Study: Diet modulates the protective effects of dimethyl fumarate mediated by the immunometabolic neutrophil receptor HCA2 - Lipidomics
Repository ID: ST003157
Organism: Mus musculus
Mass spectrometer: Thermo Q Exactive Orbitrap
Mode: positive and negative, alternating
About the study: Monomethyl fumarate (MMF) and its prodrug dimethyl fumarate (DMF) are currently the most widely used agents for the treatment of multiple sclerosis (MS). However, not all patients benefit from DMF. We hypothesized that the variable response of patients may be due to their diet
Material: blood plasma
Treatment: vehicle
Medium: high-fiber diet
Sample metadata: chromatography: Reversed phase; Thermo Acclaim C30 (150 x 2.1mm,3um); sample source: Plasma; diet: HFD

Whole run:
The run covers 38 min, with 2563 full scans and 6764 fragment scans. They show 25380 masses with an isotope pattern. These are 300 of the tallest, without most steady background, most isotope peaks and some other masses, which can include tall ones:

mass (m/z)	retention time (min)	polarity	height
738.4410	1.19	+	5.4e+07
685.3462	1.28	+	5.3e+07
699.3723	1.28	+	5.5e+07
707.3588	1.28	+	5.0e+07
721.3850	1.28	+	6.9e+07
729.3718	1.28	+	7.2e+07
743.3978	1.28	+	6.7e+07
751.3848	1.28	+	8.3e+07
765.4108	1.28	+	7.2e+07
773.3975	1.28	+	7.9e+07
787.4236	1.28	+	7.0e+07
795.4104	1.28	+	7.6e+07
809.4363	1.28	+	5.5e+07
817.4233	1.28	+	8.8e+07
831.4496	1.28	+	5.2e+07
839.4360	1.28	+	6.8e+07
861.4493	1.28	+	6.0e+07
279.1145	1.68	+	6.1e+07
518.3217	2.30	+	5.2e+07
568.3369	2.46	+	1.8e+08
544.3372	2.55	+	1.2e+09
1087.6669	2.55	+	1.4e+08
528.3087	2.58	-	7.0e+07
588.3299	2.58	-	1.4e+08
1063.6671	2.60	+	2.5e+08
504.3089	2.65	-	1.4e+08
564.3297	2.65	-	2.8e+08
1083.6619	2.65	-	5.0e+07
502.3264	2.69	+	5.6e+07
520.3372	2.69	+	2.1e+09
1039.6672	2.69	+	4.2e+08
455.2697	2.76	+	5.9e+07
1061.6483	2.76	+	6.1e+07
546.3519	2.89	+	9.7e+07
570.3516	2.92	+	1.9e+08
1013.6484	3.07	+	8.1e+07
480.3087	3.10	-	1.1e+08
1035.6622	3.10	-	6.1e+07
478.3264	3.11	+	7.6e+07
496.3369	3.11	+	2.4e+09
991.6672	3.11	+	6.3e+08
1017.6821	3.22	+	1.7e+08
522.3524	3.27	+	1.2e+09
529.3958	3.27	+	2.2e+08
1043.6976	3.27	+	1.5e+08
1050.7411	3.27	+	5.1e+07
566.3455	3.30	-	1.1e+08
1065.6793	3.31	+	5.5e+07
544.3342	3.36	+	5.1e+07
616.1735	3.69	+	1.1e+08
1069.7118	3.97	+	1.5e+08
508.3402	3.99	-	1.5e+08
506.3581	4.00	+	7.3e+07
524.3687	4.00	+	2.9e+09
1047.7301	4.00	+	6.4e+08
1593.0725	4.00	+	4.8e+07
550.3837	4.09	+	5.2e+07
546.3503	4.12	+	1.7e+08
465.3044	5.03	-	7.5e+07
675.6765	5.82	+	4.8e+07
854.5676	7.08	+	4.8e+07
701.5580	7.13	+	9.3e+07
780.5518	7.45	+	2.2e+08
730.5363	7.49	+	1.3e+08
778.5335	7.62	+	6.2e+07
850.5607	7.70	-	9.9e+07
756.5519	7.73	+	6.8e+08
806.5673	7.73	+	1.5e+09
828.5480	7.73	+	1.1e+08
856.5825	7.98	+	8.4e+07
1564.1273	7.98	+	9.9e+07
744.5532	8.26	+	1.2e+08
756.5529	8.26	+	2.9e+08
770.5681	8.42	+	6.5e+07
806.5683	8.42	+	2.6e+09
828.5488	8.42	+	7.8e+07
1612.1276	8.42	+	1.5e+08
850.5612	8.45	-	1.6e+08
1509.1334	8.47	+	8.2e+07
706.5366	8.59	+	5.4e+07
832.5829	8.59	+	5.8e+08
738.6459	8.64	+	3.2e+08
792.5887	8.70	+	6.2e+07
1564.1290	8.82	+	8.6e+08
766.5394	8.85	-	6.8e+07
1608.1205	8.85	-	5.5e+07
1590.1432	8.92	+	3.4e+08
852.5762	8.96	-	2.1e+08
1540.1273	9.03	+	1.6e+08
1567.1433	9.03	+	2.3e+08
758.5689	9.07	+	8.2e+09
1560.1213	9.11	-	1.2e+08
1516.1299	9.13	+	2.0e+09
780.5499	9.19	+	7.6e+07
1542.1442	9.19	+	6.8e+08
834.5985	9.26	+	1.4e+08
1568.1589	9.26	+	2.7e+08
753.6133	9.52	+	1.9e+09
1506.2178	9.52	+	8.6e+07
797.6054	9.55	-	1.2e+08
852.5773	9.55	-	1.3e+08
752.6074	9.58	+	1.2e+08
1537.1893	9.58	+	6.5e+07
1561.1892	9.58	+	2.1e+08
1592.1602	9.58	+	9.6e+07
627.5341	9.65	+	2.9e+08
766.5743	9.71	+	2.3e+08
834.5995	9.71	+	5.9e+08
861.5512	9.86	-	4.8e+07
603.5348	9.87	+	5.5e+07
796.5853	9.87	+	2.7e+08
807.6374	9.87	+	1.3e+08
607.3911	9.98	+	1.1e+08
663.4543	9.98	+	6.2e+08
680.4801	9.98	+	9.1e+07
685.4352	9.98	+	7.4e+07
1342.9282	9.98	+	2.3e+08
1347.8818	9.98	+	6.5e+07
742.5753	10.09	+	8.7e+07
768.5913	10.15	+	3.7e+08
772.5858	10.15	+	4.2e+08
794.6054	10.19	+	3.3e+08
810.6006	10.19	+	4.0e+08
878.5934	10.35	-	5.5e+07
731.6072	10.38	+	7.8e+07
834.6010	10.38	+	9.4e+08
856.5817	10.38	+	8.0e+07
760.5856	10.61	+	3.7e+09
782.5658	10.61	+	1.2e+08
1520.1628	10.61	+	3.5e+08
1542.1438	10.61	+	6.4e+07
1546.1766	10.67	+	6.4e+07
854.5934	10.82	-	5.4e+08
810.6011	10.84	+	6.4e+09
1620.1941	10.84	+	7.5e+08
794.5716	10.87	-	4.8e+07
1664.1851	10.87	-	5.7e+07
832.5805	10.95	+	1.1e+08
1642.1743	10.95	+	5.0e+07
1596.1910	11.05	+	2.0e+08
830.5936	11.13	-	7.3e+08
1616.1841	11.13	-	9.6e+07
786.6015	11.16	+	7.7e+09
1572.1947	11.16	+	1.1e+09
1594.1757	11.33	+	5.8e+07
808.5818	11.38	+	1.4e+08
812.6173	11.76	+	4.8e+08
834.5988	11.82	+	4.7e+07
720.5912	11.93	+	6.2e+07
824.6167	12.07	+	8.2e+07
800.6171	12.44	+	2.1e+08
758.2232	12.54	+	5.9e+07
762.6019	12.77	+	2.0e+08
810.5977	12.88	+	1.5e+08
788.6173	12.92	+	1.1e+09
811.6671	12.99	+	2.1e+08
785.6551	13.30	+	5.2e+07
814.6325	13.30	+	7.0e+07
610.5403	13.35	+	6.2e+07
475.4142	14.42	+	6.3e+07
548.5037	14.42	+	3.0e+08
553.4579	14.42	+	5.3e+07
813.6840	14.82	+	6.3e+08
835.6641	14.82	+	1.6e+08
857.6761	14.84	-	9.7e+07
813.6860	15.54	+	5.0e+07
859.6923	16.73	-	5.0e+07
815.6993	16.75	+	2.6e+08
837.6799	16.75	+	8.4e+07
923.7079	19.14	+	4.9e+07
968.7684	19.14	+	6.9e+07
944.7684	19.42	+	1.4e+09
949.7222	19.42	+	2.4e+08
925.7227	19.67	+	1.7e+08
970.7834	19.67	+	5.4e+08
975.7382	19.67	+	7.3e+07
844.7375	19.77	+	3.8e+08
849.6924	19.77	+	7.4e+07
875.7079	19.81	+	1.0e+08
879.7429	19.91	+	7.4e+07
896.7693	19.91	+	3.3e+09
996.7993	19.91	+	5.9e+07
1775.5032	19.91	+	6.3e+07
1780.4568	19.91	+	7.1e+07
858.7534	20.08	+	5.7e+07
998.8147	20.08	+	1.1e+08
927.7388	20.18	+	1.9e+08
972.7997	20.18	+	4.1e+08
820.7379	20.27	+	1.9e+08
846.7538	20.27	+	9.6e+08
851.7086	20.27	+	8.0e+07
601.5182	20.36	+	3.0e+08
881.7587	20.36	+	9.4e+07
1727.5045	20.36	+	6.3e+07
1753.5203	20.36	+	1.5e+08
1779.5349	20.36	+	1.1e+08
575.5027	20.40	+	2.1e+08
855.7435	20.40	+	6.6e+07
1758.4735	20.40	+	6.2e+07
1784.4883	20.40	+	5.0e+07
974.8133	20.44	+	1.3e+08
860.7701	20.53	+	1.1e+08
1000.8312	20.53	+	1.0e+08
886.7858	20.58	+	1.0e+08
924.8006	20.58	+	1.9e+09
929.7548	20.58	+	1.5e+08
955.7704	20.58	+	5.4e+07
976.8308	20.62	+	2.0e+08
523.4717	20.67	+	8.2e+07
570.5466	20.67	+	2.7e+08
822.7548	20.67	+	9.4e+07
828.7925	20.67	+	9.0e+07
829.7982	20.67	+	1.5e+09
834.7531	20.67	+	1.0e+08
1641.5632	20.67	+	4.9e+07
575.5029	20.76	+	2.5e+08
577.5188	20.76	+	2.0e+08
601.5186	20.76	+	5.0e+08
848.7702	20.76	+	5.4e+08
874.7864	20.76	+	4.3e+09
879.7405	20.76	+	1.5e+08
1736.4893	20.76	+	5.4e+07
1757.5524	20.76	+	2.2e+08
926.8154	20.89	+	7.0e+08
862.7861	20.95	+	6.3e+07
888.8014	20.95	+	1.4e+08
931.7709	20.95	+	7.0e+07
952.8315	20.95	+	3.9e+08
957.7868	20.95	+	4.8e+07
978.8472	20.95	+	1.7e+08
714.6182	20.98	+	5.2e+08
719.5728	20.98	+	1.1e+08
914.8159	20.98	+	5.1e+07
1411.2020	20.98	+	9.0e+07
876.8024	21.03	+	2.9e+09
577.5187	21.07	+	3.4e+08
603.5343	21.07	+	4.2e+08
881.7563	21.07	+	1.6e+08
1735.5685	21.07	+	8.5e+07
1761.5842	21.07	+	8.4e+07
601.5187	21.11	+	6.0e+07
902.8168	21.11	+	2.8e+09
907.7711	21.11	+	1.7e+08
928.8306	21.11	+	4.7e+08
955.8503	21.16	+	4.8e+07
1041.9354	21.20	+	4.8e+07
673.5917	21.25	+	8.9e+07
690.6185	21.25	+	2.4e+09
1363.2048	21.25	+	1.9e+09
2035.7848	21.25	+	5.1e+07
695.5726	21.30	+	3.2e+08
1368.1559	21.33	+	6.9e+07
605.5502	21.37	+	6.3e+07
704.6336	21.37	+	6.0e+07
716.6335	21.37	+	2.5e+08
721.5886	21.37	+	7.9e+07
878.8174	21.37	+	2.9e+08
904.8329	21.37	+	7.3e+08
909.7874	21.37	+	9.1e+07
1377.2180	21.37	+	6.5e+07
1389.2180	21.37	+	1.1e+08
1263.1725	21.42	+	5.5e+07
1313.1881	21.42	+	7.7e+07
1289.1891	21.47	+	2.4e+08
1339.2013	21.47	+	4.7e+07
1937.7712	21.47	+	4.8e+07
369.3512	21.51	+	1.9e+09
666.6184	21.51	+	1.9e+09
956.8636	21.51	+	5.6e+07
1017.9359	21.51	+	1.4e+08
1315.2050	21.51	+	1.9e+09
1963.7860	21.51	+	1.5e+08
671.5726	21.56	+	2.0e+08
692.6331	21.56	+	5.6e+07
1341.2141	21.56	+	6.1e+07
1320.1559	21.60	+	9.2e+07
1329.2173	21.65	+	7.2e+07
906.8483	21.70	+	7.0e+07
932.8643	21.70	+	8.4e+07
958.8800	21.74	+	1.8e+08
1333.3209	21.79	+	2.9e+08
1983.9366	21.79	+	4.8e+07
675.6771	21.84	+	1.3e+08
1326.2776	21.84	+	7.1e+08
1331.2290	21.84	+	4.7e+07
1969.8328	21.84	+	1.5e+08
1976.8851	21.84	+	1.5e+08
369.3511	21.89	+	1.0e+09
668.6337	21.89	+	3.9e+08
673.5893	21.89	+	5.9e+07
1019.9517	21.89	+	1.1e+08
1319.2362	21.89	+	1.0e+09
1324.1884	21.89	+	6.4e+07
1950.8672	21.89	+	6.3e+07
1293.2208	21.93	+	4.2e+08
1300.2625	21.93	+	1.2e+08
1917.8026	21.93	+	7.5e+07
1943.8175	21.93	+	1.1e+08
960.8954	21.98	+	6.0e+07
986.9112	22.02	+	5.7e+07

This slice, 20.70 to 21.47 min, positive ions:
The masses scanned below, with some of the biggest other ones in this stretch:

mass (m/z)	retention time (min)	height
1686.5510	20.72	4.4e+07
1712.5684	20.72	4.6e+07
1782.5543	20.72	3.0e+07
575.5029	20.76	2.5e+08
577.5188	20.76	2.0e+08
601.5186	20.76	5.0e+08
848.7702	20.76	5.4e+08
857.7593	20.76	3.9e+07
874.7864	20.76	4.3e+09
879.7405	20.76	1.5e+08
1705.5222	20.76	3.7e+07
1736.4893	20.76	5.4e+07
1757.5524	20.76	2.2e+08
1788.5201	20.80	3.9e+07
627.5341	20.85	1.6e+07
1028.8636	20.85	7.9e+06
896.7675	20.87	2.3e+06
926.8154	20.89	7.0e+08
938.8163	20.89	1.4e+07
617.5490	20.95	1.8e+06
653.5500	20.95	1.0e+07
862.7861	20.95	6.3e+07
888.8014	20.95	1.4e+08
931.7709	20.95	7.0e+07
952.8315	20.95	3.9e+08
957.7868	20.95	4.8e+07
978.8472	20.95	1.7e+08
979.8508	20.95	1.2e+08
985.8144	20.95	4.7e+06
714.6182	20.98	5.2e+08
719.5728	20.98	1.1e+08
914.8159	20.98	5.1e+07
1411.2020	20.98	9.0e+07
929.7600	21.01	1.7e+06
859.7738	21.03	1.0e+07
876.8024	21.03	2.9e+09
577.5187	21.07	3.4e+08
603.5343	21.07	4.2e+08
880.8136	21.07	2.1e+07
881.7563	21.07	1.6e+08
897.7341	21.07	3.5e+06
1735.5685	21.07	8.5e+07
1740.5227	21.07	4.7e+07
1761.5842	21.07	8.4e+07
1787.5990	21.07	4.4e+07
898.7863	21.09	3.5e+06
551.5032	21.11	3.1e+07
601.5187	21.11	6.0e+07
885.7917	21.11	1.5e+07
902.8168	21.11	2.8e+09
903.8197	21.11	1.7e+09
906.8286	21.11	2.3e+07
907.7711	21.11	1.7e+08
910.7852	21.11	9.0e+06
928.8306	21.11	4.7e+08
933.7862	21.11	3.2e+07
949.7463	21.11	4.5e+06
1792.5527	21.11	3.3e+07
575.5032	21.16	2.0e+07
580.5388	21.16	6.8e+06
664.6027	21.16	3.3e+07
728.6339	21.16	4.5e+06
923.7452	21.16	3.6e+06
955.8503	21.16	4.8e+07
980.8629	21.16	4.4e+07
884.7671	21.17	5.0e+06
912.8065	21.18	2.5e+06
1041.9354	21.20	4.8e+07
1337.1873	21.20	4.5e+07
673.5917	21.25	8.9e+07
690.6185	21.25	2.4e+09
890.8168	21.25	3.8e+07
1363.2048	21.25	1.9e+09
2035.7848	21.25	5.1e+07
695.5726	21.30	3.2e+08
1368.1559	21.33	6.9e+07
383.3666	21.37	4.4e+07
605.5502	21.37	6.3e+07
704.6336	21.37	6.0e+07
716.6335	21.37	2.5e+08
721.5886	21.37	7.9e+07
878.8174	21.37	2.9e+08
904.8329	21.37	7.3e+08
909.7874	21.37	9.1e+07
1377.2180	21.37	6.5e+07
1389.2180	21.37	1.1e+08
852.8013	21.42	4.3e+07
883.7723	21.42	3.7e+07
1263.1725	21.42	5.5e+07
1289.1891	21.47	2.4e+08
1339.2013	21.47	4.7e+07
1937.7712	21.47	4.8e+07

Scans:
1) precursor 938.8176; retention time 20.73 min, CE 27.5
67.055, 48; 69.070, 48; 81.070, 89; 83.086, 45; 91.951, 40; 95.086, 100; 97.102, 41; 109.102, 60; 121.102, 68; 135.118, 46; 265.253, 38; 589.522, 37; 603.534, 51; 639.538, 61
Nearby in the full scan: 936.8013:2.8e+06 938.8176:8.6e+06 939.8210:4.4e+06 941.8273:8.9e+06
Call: [M+NH4]+ of TG 57:6, C60H104O6 (rule-based lipid annotation).
Peak assignments:
m/z 67.055 C5H7+
m/z 69.070 C5H9+
m/z 81.070 C6H9+
m/z 83.086 C6H11+
m/z 95.086 C7H11+
m/z 97.102 C7H13+
m/z 109.102 C8H13+
m/z 121.102 C9H13+
m/z 135.118 C10H15+
m/z 265.253 C18H33O+
m/z 589.522 C38H69O4+
m/z 603.534 C39H71O4+
m/z 639.538 C42H71O4+

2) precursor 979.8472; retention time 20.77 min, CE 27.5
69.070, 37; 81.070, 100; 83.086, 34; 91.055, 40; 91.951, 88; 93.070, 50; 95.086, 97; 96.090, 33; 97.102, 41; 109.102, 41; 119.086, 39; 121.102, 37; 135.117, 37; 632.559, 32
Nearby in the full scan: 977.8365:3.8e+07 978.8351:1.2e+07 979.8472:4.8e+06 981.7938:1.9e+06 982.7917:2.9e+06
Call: Ion formula C63H112NO6+; adduct and structure open. Likely class: Glycerolipids. What was isolated is the M+1 isotope of that ion.

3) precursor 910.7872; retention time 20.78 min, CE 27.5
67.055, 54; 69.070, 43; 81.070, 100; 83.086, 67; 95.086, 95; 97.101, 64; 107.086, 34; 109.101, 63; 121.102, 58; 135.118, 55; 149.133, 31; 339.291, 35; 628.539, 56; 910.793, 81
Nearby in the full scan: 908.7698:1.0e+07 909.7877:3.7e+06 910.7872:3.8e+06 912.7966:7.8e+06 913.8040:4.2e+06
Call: Ion formula probably C58H104NO6+.
Peak assignments:
m/z 67.055 C5H7+
m/z 69.070 C5H9+
m/z 81.070 C6H9+
m/z 83.086 C6H11+
m/z 95.086 C7H11+
m/z 97.101 C7H13+
m/z 107.086 C8H11+
m/z 109.101 C8H13+
m/z 121.102 C9H13+
m/z 135.118 C10H15+
m/z 149.133 C11H17+
m/z 339.291 C21H39O3+
m/z 910.793 C58H104NO6+ (precursor)

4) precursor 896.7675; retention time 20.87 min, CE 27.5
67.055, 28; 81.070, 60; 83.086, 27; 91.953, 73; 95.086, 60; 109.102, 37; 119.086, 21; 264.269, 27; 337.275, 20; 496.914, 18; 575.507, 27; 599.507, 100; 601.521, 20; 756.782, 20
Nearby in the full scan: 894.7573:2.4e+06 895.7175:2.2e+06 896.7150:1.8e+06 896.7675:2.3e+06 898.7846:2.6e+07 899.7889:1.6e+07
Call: Ion formula C57H102NO6+; adduct and structure open. Likely class: Glycerolipids.
Peak assignments:
m/z 67.055 C5H7+
m/z 81.070 C6H9+
m/z 83.086 C6H11+
m/z 95.086 C7H11+
m/z 109.102 C8H13+
m/z 119.086 C9H11+
m/z 264.269 C18H34N+
m/z 337.275 C21H37O3+
m/z 575.507 C37H67O4+
m/z 599.507 C39H67O4+
m/z 601.521 C39H69O4+

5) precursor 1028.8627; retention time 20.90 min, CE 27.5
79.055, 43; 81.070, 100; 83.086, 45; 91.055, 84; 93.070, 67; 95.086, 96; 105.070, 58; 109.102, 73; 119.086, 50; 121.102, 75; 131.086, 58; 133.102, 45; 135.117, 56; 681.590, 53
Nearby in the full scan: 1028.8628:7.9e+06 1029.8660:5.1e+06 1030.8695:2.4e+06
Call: Ion formula probably C67H114NO6+.
Peak assignments:
m/z 79.055 C6H7+
m/z 81.070 C6H9+
m/z 83.086 C6H11+
m/z 91.055 C7H7+
m/z 93.070 C7H9+
m/z 95.086 C7H11+
m/z 105.070 C8H9+
m/z 109.102 C8H13+
m/z 119.086 C9H11+
m/z 121.102 C9H13+
m/z 131.086 C10H11+
m/z 133.102 C10H13+
m/z 135.117 C10H15+
m/z 681.590 C45H77O4+

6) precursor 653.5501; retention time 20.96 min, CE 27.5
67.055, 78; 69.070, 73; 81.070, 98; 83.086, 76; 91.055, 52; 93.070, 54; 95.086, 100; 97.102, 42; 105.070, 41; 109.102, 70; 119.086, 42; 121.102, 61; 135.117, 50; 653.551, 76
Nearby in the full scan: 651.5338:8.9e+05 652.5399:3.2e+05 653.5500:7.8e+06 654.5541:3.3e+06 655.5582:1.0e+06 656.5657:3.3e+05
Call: Ion formula C43H73O4+; adduct and structure open. Likely class: Glycerolipids.
Peak assignments:
m/z 67.055 C5H7+
m/z 69.070 C5H9+
m/z 81.070 C6H9+
m/z 83.086 C6H11+
m/z 91.055 C7H7+
m/z 93.070 C7H9+
m/z 95.086 C7H11+
m/z 97.102 C7H13+
m/z 105.070 C8H9+
m/z 109.102 C8H13+
m/z 119.086 C9H11+
m/z 121.102 C9H13+
m/z 135.117 C10H15+
m/z 653.551 C43H73O4+ (precursor)

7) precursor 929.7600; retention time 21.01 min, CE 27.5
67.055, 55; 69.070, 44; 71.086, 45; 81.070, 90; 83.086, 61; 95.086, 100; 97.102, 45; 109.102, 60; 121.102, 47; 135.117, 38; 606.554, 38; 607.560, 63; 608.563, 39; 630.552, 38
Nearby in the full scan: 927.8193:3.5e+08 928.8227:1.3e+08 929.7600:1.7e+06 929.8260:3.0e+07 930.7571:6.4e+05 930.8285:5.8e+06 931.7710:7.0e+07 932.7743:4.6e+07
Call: Ion formula probably C59H102NaO6+.
Peak assignments:
m/z 67.055 C5H7+
m/z 69.070 C5H9+
m/z 71.086 C5H11+
m/z 81.070 C6H9+
m/z 83.086 C6H11+
m/z 95.086 C7H11+
m/z 97.102 C7H13+
m/z 109.102 C8H13+
m/z 121.102 C9H13+
m/z 135.117 C10H15+

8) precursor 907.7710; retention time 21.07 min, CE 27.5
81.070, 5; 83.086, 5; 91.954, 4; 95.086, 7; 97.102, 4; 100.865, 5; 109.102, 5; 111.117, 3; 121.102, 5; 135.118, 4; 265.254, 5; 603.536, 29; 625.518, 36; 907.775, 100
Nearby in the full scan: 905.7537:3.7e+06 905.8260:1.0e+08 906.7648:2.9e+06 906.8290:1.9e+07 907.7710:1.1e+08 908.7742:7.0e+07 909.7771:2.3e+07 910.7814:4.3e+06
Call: [M+Na]+ of C57H104O6. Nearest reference: TG 54:3; the fit is partial. Compound class: triacylglycerol.
Peak assignments:
m/z 81.070 C6H9+
m/z 83.086 C6H11+
m/z 95.086 C7H11+
m/z 97.102 C7H13+
m/z 109.102 C8H13+
m/z 111.117 C8H15+
m/z 121.102 C9H13+
m/z 135.118 C10H15+
m/z 265.254 C18H33O+
m/z 907.775 C57H104NaO6+ (precursor)

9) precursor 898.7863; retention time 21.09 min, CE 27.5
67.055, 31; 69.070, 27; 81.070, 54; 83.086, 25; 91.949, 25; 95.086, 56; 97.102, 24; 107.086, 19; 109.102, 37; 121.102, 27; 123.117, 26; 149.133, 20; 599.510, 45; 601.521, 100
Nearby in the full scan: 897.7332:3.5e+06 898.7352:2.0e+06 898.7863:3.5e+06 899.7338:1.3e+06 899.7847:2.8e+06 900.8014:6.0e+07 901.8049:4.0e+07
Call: C57H104NO6+; most likely C57H100O6 as [M+NH4]+. No structure assigned. Likely class: Glycerolipids.
Peak assignments:
m/z 67.055 C5H7+
m/z 69.070 C5H9+
m/z 81.070 C6H9+
m/z 83.086 C6H11+
m/z 95.086 C7H11+
m/z 97.102 C7H13+
m/z 107.086 C8H11+
m/z 109.102 C8H13+
m/z 121.102 C9H13+
m/z 123.117 C9H15+
m/z 149.133 C11H17+
m/z 599.510 C39H67O4+
m/z 601.521 C39H69O4+

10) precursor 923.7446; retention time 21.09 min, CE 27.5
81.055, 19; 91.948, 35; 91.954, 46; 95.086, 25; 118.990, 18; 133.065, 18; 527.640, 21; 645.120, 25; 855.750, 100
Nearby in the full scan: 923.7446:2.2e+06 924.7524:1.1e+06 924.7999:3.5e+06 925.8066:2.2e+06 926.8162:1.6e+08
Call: Appears at about the same time as scan 8, and together they fit one molecule, C57H104O6, as [M+Na]+ there and [M+K]+ here. So this ion is probably C57H104KO6+.
Peak assignments:
m/z 95.086 C7H11+
m/z 118.990 C5H4KO+
m/z 133.065 C9H9O+
m/z 855.750 C55H99O6+

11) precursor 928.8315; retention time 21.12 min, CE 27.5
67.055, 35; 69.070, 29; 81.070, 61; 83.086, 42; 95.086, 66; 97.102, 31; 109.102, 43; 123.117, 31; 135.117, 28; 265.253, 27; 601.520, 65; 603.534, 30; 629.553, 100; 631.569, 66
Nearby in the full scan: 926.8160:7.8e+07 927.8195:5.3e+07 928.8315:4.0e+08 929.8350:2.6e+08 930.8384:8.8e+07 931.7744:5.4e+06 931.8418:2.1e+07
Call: [M+NH4]+ of TG 56:4, C59H106O6 (rule-based lipid annotation).
Peak assignments:
m/z 67.055 C5H7+
m/z 69.070 C5H9+
m/z 81.070 C6H9+
m/z 83.086 C6H11+
m/z 95.086 C7H11+
m/z 97.102 C7H13+
m/z 109.102 C8H13+
m/z 123.117 C9H15+
m/z 135.117 C10H15+
m/z 265.253 C18H33O+
m/z 601.520 C39H69O4+
m/z 603.534 C39H71O4+
m/z 629.553 C41H73O4+
m/z 631.569 C41H75O4+

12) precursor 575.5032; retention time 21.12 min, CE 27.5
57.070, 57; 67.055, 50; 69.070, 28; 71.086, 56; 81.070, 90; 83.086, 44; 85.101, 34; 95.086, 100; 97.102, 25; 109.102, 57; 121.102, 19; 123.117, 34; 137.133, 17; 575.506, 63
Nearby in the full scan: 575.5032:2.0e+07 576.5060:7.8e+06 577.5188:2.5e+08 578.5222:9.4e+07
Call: Ion formula C37H67O4+; adduct and structure open. Likely class: Glycerolipids.
Peak assignments:
m/z 57.070 C4H9+
m/z 67.055 C5H7+
m/z 69.070 C5H9+
m/z 71.086 C5H11+
m/z 81.070 C6H9+
m/z 83.086 C6H11+
m/z 85.101 C6H13+
m/z 95.086 C7H11+
m/z 97.102 C7H13+
m/z 109.102 C8H13+
m/z 121.102 C9H13+
m/z 123.117 C9H15+
m/z 137.133 C10H17+
m/z 575.506 C37H67O4+ (precursor)

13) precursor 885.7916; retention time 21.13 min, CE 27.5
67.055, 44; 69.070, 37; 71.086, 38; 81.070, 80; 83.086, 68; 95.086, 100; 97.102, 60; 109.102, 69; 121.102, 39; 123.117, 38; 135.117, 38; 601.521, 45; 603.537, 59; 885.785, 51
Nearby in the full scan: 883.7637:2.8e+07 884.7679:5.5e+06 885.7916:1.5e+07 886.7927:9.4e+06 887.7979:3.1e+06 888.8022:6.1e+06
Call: Appears at about the same time as scan 8, and the two masses fit one molecule, C57H104O6, as [M+Na]+ there and [M+H]+ here. C57H104O6, [M+H]+: TG 54:3 or an isomer (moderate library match). (triacylglycerol).
Peak assignments:
m/z 67.055 C5H7+
m/z 69.070 C5H9+
m/z 81.070 C6H9+
m/z 83.086 C6H11+
m/z 95.086 C7H11+
m/z 97.102 C7H13+
m/z 109.102 C8H13+
m/z 121.102 C9H13+
m/z 123.117 C9H15+
m/z 135.117 C10H15+
m/z 603.537 C39H71O4+
m/z 885.785 C57H105O6+ (precursor)

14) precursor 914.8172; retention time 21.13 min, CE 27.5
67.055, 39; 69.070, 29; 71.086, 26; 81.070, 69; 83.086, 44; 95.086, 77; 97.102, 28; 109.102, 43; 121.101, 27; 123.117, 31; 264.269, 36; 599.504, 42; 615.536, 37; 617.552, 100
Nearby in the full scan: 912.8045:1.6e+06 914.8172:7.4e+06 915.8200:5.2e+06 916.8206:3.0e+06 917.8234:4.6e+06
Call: Ion formula C58H108NO6+; adduct and structure open. Likely class: Glycerolipids.
Peak assignments:
m/z 67.055 C5H7+
m/z 69.070 C5H9+
m/z 71.086 C5H11+
m/z 81.070 C6H9+
m/z 83.086 C6H11+
m/z 95.086 C7H11+
m/z 97.102 C7H13+
m/z 109.102 C8H13+
m/z 121.101 C9H13+
m/z 123.117 C9H15+
m/z 264.269 C18H34N+
m/z 599.504 C39H67O4+
m/z 615.536 C40H71O4+
m/z 617.552 C40H73O4+

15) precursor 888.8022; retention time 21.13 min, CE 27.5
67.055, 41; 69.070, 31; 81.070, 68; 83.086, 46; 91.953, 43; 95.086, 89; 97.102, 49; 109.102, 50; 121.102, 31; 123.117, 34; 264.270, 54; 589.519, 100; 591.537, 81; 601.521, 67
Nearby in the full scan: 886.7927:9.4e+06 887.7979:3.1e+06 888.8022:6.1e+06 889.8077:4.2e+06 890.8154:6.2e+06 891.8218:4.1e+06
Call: Ion formula C56H106NO6+; adduct and structure open. Likely class: Glycerolipids.
Peak assignments:
m/z 67.055 C5H7+
m/z 69.070 C5H9+
m/z 81.070 C6H9+
m/z 83.086 C6H11+
m/z 95.086 C7H11+
m/z 97.102 C7H13+
m/z 109.102 C8H13+
m/z 121.102 C9H13+
m/z 123.117 C9H15+
m/z 264.270 C18H34N+
m/z 589.519 C38H69O4+
m/z 591.537 C38H71O4+
m/z 601.521 C39H69O4+

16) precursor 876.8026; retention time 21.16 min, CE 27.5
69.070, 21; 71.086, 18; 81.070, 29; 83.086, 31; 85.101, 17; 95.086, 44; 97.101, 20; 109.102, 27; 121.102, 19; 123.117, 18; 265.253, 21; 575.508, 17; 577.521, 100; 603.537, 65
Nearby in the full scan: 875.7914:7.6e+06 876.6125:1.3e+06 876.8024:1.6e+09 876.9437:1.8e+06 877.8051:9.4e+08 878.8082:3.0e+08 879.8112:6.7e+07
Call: Level 3: TG 52:2 | C55H102O6 | [M+NH4]+. Only the total of carbons and double bonds is known.
Peak assignments:
m/z 69.070 C5H9+
m/z 71.086 C5H11+
m/z 81.070 C6H9+
m/z 83.086 C6H11+
m/z 85.101 C6H13+
m/z 95.086 C7H11+
m/z 97.101 C7H13+
m/z 109.102 C8H13+
m/z 121.102 C9H13+
m/z 123.117 C9H15+
m/z 265.253 C18H33O+
m/z 575.508 C37H67O4+
m/z 577.521 C37H69O4+
m/z 603.537 C39H71O4+

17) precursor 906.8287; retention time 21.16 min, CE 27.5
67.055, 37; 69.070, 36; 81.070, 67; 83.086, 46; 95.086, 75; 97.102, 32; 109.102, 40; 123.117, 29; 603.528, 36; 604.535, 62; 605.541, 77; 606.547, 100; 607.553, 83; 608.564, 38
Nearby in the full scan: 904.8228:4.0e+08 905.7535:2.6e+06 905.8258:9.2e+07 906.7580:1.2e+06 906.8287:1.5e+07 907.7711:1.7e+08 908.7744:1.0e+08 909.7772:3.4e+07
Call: Fragments with one fitting formula: 123.117 C9H15+, 109.102 C8H13+, 97.102 C7H13+, 95.086 C7H11+, 83.086 C6H11+, 81.070 C6H9+, 69.070 C5H9+, 67.055 C5H7+. No formula scored well. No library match.

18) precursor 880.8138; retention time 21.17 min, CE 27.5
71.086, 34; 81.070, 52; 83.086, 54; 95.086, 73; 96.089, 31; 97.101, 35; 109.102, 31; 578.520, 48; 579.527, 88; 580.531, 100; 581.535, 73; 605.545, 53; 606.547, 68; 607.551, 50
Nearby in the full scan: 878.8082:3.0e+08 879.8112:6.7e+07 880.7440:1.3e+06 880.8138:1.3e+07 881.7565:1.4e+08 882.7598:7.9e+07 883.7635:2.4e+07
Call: Fragments with one fitting formula: 109.102 C8H13+, 97.101 C7H13+, 95.086 C7H11+, 83.086 C6H11+, 81.070 C6H9+, 71.086 C5H11+. No formula scored well. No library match.

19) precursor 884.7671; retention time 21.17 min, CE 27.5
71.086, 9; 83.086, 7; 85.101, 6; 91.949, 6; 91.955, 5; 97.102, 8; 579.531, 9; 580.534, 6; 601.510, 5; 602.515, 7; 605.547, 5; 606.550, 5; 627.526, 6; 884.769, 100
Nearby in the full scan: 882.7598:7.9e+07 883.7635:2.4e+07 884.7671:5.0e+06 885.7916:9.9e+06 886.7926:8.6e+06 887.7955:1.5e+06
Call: Ion formula probably C56H102NO6+. This scan alone may not settle the call.
Peak assignments:
m/z 71.086 C5H11+
m/z 83.086 C6H11+
m/z 85.101 C6H13+
m/z 97.102 C7H13+
m/z 580.534 C36H70NO4+
m/z 602.515 C38H68NO4+
m/z 606.550 C38H72NO4+
m/z 884.769 C56H102NO6+ (precursor)

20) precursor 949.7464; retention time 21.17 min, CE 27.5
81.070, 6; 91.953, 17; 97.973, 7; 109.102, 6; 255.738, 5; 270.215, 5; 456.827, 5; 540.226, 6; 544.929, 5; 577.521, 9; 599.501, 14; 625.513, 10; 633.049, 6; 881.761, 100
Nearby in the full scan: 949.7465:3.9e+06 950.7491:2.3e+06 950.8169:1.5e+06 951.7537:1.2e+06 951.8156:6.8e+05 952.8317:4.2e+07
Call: Fragments with one fitting formula: 109.102 C8H13+, 81.070 C6H9+. No formula scored well. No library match.

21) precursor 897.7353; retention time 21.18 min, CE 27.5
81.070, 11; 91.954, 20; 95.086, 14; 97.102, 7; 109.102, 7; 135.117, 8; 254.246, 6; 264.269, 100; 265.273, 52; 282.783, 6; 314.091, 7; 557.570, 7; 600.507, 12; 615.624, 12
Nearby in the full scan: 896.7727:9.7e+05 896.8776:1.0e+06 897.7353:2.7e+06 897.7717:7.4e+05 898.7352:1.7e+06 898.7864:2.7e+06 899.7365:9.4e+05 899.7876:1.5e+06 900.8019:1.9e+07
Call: Comes out with scan 16, and together they fit one molecule, C55H102O6, as [M+NH4]+ there and [M+K]+ here. That would make the ion C55H102KO6+.

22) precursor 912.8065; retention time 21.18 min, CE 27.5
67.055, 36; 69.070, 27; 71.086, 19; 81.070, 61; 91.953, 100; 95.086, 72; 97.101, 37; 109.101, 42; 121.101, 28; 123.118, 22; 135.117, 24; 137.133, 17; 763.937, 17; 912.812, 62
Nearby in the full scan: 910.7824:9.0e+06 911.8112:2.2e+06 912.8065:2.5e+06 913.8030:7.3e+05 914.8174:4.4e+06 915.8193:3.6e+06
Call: Fragments with one fitting formula: 135.117 C10H15+, 123.118 C9H15+, 109.101 C8H13+, 97.101 C7H13+, 95.086 C7H11+, 81.070 C6H9+, 71.086 C5H11+, 69.070 C5H9+, 67.055 C5H7+. No formula scored well. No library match.

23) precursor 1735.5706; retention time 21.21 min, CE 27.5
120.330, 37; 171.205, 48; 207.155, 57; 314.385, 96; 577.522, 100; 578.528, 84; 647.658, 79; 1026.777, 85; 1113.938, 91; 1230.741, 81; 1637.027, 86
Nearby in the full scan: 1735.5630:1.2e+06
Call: Elutes with scan 16, and together they fit one molecule, C55H102O6, as [M+NH4]+ there and [2M+NH4]+ here. That would make the ion C110H208NO12+.

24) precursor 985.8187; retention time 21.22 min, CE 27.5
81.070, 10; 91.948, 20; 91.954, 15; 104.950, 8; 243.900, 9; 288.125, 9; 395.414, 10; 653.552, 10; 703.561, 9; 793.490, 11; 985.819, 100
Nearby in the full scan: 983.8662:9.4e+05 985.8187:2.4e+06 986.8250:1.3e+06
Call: Ion formula C63H110NaO6+; adduct and structure open. Another ion of the same compound would help confirm this.

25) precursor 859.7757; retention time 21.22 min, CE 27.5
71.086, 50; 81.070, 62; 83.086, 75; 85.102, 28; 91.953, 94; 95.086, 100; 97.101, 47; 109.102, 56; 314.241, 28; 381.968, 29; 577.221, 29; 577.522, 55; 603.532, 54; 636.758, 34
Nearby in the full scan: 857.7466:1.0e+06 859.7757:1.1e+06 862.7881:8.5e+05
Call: Appears at about the same time as scan 16, and together they fit one molecule, C55H102O6, as [M+NH4]+ there and [M+H]+ here. The ion is then C55H103O6+.
Peak assignments:
m/z 71.086 C5H11+
m/z 81.070 C6H9+
m/z 83.086 C6H11+
m/z 85.102 C6H13+
m/z 95.086 C7H11+
m/z 97.101 C7H13+
m/z 109.102 C8H13+
m/z 577.522 C37H69O4+
m/z 603.532 C39H71O4+

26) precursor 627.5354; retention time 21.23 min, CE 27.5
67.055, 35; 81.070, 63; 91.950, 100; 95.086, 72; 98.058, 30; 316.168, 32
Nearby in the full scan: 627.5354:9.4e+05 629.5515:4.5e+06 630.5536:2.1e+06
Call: Ion formula probably C41H71O4+.
Peak assignments:
m/z 67.055 C5H7+
m/z 81.070 C6H9+
m/z 95.086 C7H11+

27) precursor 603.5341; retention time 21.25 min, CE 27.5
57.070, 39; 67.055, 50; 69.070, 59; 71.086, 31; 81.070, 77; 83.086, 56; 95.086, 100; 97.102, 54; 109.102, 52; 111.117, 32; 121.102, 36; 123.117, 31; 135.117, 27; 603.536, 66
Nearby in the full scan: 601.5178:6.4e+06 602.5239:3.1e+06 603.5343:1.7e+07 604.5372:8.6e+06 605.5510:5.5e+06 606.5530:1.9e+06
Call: Comes out with scan 11, which has this ion among its fragments, so it may be a piece formed before the scan. Without that clue: C39H71O4+; most likely C39H72O5 as [M+H-H2O]+. No structure assigned. Likely class: Glycerolipids.
Peak assignments:
m/z 57.070 C4H9+
m/z 67.055 C5H7+
m/z 69.070 C5H9+
m/z 71.086 C5H11+
m/z 81.070 C6H9+
m/z 83.086 C6H11+
m/z 95.086 C7H11+
m/z 97.102 C7H13+
m/z 109.102 C8H13+
m/z 111.117 C8H15+
m/z 121.102 C9H13+
m/z 123.117 C9H15+
m/z 135.117 C10H15+
m/z 603.536 C39H71O4+ (precursor)

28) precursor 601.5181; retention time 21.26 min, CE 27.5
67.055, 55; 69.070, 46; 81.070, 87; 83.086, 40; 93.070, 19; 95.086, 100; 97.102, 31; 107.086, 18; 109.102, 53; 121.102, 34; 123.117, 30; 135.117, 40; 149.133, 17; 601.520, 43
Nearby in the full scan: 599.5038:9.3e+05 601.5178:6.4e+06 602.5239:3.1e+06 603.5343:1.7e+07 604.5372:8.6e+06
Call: Comes out with scan 11, whose fragments include this mass, so it may be a piece broken off in the ion source. Without that clue: C39H69O4+; most likely C39H70O5 as [M+H-H2O]+. No structure assigned. Likely class: Glycerolipids.
Peak assignments:
m/z 67.055 C5H7+
m/z 69.070 C5H9+
m/z 81.070 C6H9+
m/z 83.086 C6H11+
m/z 93.070 C7H9+
m/z 95.086 C7H11+
m/z 97.102 C7H13+
m/z 107.086 C8H11+
m/z 109.102 C8H13+
m/z 121.102 C9H13+
m/z 123.117 C9H15+
m/z 135.117 C10H15+
m/z 149.133 C11H17+
m/z 601.520 C39H69O4+ (precursor)

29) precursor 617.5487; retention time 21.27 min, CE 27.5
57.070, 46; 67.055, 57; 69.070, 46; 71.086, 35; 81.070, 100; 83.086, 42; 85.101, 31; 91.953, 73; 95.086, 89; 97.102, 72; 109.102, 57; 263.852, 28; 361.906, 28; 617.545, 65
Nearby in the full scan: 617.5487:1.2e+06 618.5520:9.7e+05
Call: Fragments with one fitting formula: 109.102 C8H13+, 97.102 C7H13+, 95.086 C7H11+, 85.101 C6H13+, 83.086 C6H11+, 81.070 C6H9+, 71.086 C5H11+, 69.070 C5H9+, 67.055 C5H7+, 57.070 C4H9+. No formula scored well. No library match.

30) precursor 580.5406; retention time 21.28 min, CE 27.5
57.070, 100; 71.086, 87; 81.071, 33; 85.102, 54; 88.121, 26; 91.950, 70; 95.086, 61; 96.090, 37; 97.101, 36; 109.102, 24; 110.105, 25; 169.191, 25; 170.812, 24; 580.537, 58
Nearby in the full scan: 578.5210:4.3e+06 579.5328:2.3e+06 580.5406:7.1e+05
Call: Fragments with one fitting formula: 109.102 C8H13+, 97.101 C7H13+, 95.086 C7H11+, 85.102 C6H13+, 81.071 C6H9+, 71.086 C5H11+, 57.070 C4H9+. No formula scored well. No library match.

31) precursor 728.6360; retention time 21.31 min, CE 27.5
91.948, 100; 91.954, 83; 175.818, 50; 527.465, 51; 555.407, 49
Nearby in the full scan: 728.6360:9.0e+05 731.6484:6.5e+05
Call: Ion formula probably C50H82NO2+. This scan alone may not settle the call. Some main peaks are unassigned, so the spectrum may be mixed.

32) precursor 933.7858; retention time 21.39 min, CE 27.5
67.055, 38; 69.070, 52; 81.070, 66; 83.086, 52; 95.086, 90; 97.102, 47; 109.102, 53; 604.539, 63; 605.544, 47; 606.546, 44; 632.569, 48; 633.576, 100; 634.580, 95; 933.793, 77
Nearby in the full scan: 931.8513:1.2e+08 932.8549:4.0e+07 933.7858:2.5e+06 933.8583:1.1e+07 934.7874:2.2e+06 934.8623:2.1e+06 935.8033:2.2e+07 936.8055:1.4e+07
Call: This mass peaks at the same time as that of scan 11, and the two masses fit one molecule, C59H106O6, as [M+NH4]+ there and [M+Na]+ here. That would make the ion C59H106NaO6+.
Peak assignments:
m/z 67.055 C5H7+
m/z 69.070 C5H9+
m/z 81.070 C6H9+
m/z 83.086 C6H11+
m/z 95.086 C7H11+
m/z 97.102 C7H13+
m/z 109.102 C8H13+
m/z 933.793 C59H106NaO6+ (precursor)

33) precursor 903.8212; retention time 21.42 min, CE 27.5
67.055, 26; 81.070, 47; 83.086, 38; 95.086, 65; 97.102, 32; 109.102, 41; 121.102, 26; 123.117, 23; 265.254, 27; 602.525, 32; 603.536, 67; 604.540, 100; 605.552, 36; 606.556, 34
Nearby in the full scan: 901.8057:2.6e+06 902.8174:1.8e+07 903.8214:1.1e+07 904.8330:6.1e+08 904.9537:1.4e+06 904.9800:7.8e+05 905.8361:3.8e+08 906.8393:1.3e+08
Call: Ion formula probably C57H108NO6+.

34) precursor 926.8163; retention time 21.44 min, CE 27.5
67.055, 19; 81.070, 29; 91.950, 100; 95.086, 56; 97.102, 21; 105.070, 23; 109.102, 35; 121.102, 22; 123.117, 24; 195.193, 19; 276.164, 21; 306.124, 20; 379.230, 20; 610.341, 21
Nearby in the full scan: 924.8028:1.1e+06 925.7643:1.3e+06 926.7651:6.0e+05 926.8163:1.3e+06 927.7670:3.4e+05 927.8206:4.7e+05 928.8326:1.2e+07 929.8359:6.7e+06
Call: Ion formula probably C59H108NO6+.
Peak assignments:
m/z 67.055 C5H7+
m/z 81.070 C6H9+
m/z 95.086 C7H11+
m/z 97.102 C7H13+
m/z 105.070 C8H9+
m/z 109.102 C8H13+
m/z 121.102 C9H13+
m/z 123.117 C9H15+

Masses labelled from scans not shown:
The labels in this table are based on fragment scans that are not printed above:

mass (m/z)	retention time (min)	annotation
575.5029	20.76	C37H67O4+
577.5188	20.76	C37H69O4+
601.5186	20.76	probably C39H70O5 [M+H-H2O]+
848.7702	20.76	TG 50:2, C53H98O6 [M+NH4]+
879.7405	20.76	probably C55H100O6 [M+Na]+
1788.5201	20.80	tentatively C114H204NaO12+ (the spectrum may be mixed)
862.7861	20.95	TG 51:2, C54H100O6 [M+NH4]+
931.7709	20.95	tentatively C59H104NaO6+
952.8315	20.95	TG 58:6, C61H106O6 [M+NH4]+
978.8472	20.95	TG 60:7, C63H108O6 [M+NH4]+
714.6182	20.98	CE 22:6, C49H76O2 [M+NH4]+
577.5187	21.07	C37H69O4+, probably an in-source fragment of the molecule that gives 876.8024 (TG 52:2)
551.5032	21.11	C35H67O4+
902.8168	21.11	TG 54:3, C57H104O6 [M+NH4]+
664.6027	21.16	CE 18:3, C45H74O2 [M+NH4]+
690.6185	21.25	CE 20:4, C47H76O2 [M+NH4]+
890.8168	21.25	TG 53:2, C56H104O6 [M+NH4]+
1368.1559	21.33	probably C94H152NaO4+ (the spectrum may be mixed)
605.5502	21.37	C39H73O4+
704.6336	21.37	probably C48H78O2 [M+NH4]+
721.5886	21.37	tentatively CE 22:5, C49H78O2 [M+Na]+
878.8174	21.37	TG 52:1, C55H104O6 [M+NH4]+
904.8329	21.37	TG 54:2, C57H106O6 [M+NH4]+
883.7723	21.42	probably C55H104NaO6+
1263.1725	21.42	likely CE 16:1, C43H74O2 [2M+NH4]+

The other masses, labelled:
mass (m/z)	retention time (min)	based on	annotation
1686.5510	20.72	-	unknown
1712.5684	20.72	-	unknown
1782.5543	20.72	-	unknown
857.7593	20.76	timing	probably [M+H]+ of the molecule that gives 879.7405 (C55H100O6)
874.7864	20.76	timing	probably [M+NH4]+ of the molecule that gives 879.7405 (C55H100O6)
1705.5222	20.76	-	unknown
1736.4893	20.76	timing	probably [2M+Na]+ of the molecule that gives 879.7405 (C55H100O6)
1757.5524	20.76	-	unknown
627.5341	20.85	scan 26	tentatively C41H71O4+
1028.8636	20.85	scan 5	tentatively C67H114NO6+
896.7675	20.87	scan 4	C57H102NO6+
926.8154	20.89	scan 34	tentatively C59H108NO6+
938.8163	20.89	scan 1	TG 57:6, C60H104O6 [M+NH4]+
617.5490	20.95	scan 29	unknown
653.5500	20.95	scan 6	C43H73O4+
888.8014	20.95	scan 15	C56H106NO6+
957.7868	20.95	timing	probably [M+Na]+ of the molecule that gives 952.8315 (TG 58:6)
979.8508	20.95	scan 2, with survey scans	probably an isotope peak of 978.8472
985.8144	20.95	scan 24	probably C63H110NaO6+
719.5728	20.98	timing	probably [M+Na]+ of the molecule that gives 714.6182 (CE 22:6)
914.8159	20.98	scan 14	C58H108NO6+
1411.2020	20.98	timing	probably [2M+NH4]+ of the molecule that gives 714.6182 (CE 22:6)
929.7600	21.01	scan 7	tentatively C59H102NaO6+
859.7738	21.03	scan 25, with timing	probably [M+H]+ of the molecule that gives 876.8024 (TG 52:2)
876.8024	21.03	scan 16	TG 52:2, C55H102O6 [M+NH4]+
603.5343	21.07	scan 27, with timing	C39H71O4+, probably an in-source fragment of the molecule that gives 928.8306 (TG 56:4)
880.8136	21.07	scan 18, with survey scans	probably an isotope peak of 876.8024
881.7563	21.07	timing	probably [M+Na]+ of the molecule that gives 876.8024 (TG 52:2)
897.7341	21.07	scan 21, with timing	probably [M+K]+ of the molecule that gives 876.8024 (TG 52:2)
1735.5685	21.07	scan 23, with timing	probably [2M+NH4]+ of the molecule that gives 876.8024 (TG 52:2)
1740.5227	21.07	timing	probably [2M+Na]+ of the molecule that gives 876.8024 (TG 52:2)
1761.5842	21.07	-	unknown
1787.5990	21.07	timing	probably [2M+NH4]+ of the molecule that gives 902.8168 (TG 54:3)
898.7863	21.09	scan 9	probably C57H100O6 [M+NH4]+
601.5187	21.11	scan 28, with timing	C39H69O4+, probably an in-source fragment of the molecule that gives 928.8306 (TG 56:4)
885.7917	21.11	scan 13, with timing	probably [M+H]+ of the molecule that gives 902.8168 (TG 54:3)
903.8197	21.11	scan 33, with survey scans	probably an isotope peak of 902.8168
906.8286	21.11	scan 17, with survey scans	probably an isotope peak of 902.8168
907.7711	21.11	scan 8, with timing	probably [M+Na]+ of the molecule that gives 902.8168 (TG 54:3)
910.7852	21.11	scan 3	tentatively C58H104NO6+
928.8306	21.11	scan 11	TG 56:4, C59H106O6 [M+NH4]+
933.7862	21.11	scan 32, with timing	probably [M+Na]+ of the molecule that gives 928.8306 (TG 56:4)
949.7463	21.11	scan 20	unknown
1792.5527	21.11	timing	probably [2M+Na]+ of the molecule that gives 902.8168 (TG 54:3)
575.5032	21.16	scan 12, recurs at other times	C37H67O4+ (perhaps background, or a peak's tail)
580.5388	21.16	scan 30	unknown
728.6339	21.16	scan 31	tentatively C50H82NO2+ (the spectrum may be mixed)
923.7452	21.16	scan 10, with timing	probably [M+K]+ of the molecule that gives 902.8168 (TG 54:3)
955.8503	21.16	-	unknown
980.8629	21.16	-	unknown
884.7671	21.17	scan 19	tentatively C56H102NO6+
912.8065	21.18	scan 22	unknown
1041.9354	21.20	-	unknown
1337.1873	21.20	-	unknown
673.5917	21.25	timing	probably [M+H]+ of the molecule that gives 690.6185 (CE 20:4)
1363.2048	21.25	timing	probably [2M+NH4]+ of the molecule that gives 690.6185 (CE 20:4)
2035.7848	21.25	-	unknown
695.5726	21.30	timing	probably [M+Na]+ of the molecule that gives 690.6185 (CE 20:4)
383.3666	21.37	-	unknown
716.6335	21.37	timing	probably [M+NH4]+ of the molecule that gives 721.5886 (tentatively CE 22:5)
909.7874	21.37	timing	probably [M+Na]+ of the molecule that gives 904.8329 (TG 54:2)
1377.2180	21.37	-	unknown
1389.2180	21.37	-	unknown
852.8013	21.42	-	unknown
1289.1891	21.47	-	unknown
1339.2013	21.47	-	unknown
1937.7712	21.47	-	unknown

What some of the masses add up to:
- At 20.76 min, 4 masses probably come from one molecule, C55H100O6: 879.7405 [M+Na]+, 857.7593 [M+H]+, 874.7864 [M+NH4]+ and 1736.4893 [2M+Na]+.
- At 20.95 min, 2 masses probably come from one molecule, TG 58:6 (C61H106O6): 952.8315 [M+NH4]+ and 957.7868 [M+Na]+.
- At 20.98 min, 3 masses probably come from one molecule, CE 22:6 (C49H76O2): 714.6182 [M+NH4]+, 719.5728 [M+Na]+ and 1411.2020 [2M+NH4]+.
- At 21.03 min, 7 masses probably come from one molecule, TG 52:2 (C55H102O6): 876.8024 [M+NH4]+, 859.7738 [M+H]+, 881.7563 [M+Na]+, 897.7341 [M+K]+, 1740.5227 [2M+Na]+, 1735.5685 [2M+NH4]+ and 577.5187 fragment.
- At 21.11 min, 4 masses probably come from one molecule, TG 56:4 (C59H106O6): 928.8306 [M+NH4]+, 933.7862 [M+Na]+, 601.5187 fragment and 603.5343 fragment.
- At 21.11 min, 6 masses probably come from one molecule, TG 54:3 (C57H104O6): 902.8168 [M+NH4]+, 885.7917 [M+H]+, 907.7711 [M+Na]+, 923.7452 [M+K]+, 1792.5527 [2M+Na]+ and 1787.5990 [2M+NH4]+.
- At 21.25 min, 4 masses probably come from one molecule, CE 20:4 (C47H76O2): 690.6185 [M+NH4]+, 673.5917 [M+H]+, 695.5726 [M+Na]+ and 1363.2048 [2M+NH4]+.
- At 21.37 min, 2 masses probably come from one molecule, TG 54:2 (C57H106O6): 904.8329 [M+NH4]+ and 909.7874 [M+Na]+.
- At 21.37 min, 2 masses probably come from one molecule, tentatively CE 22:5 (C49H78O2): 721.5886 [M+Na]+ and 716.6335 [M+NH4]+.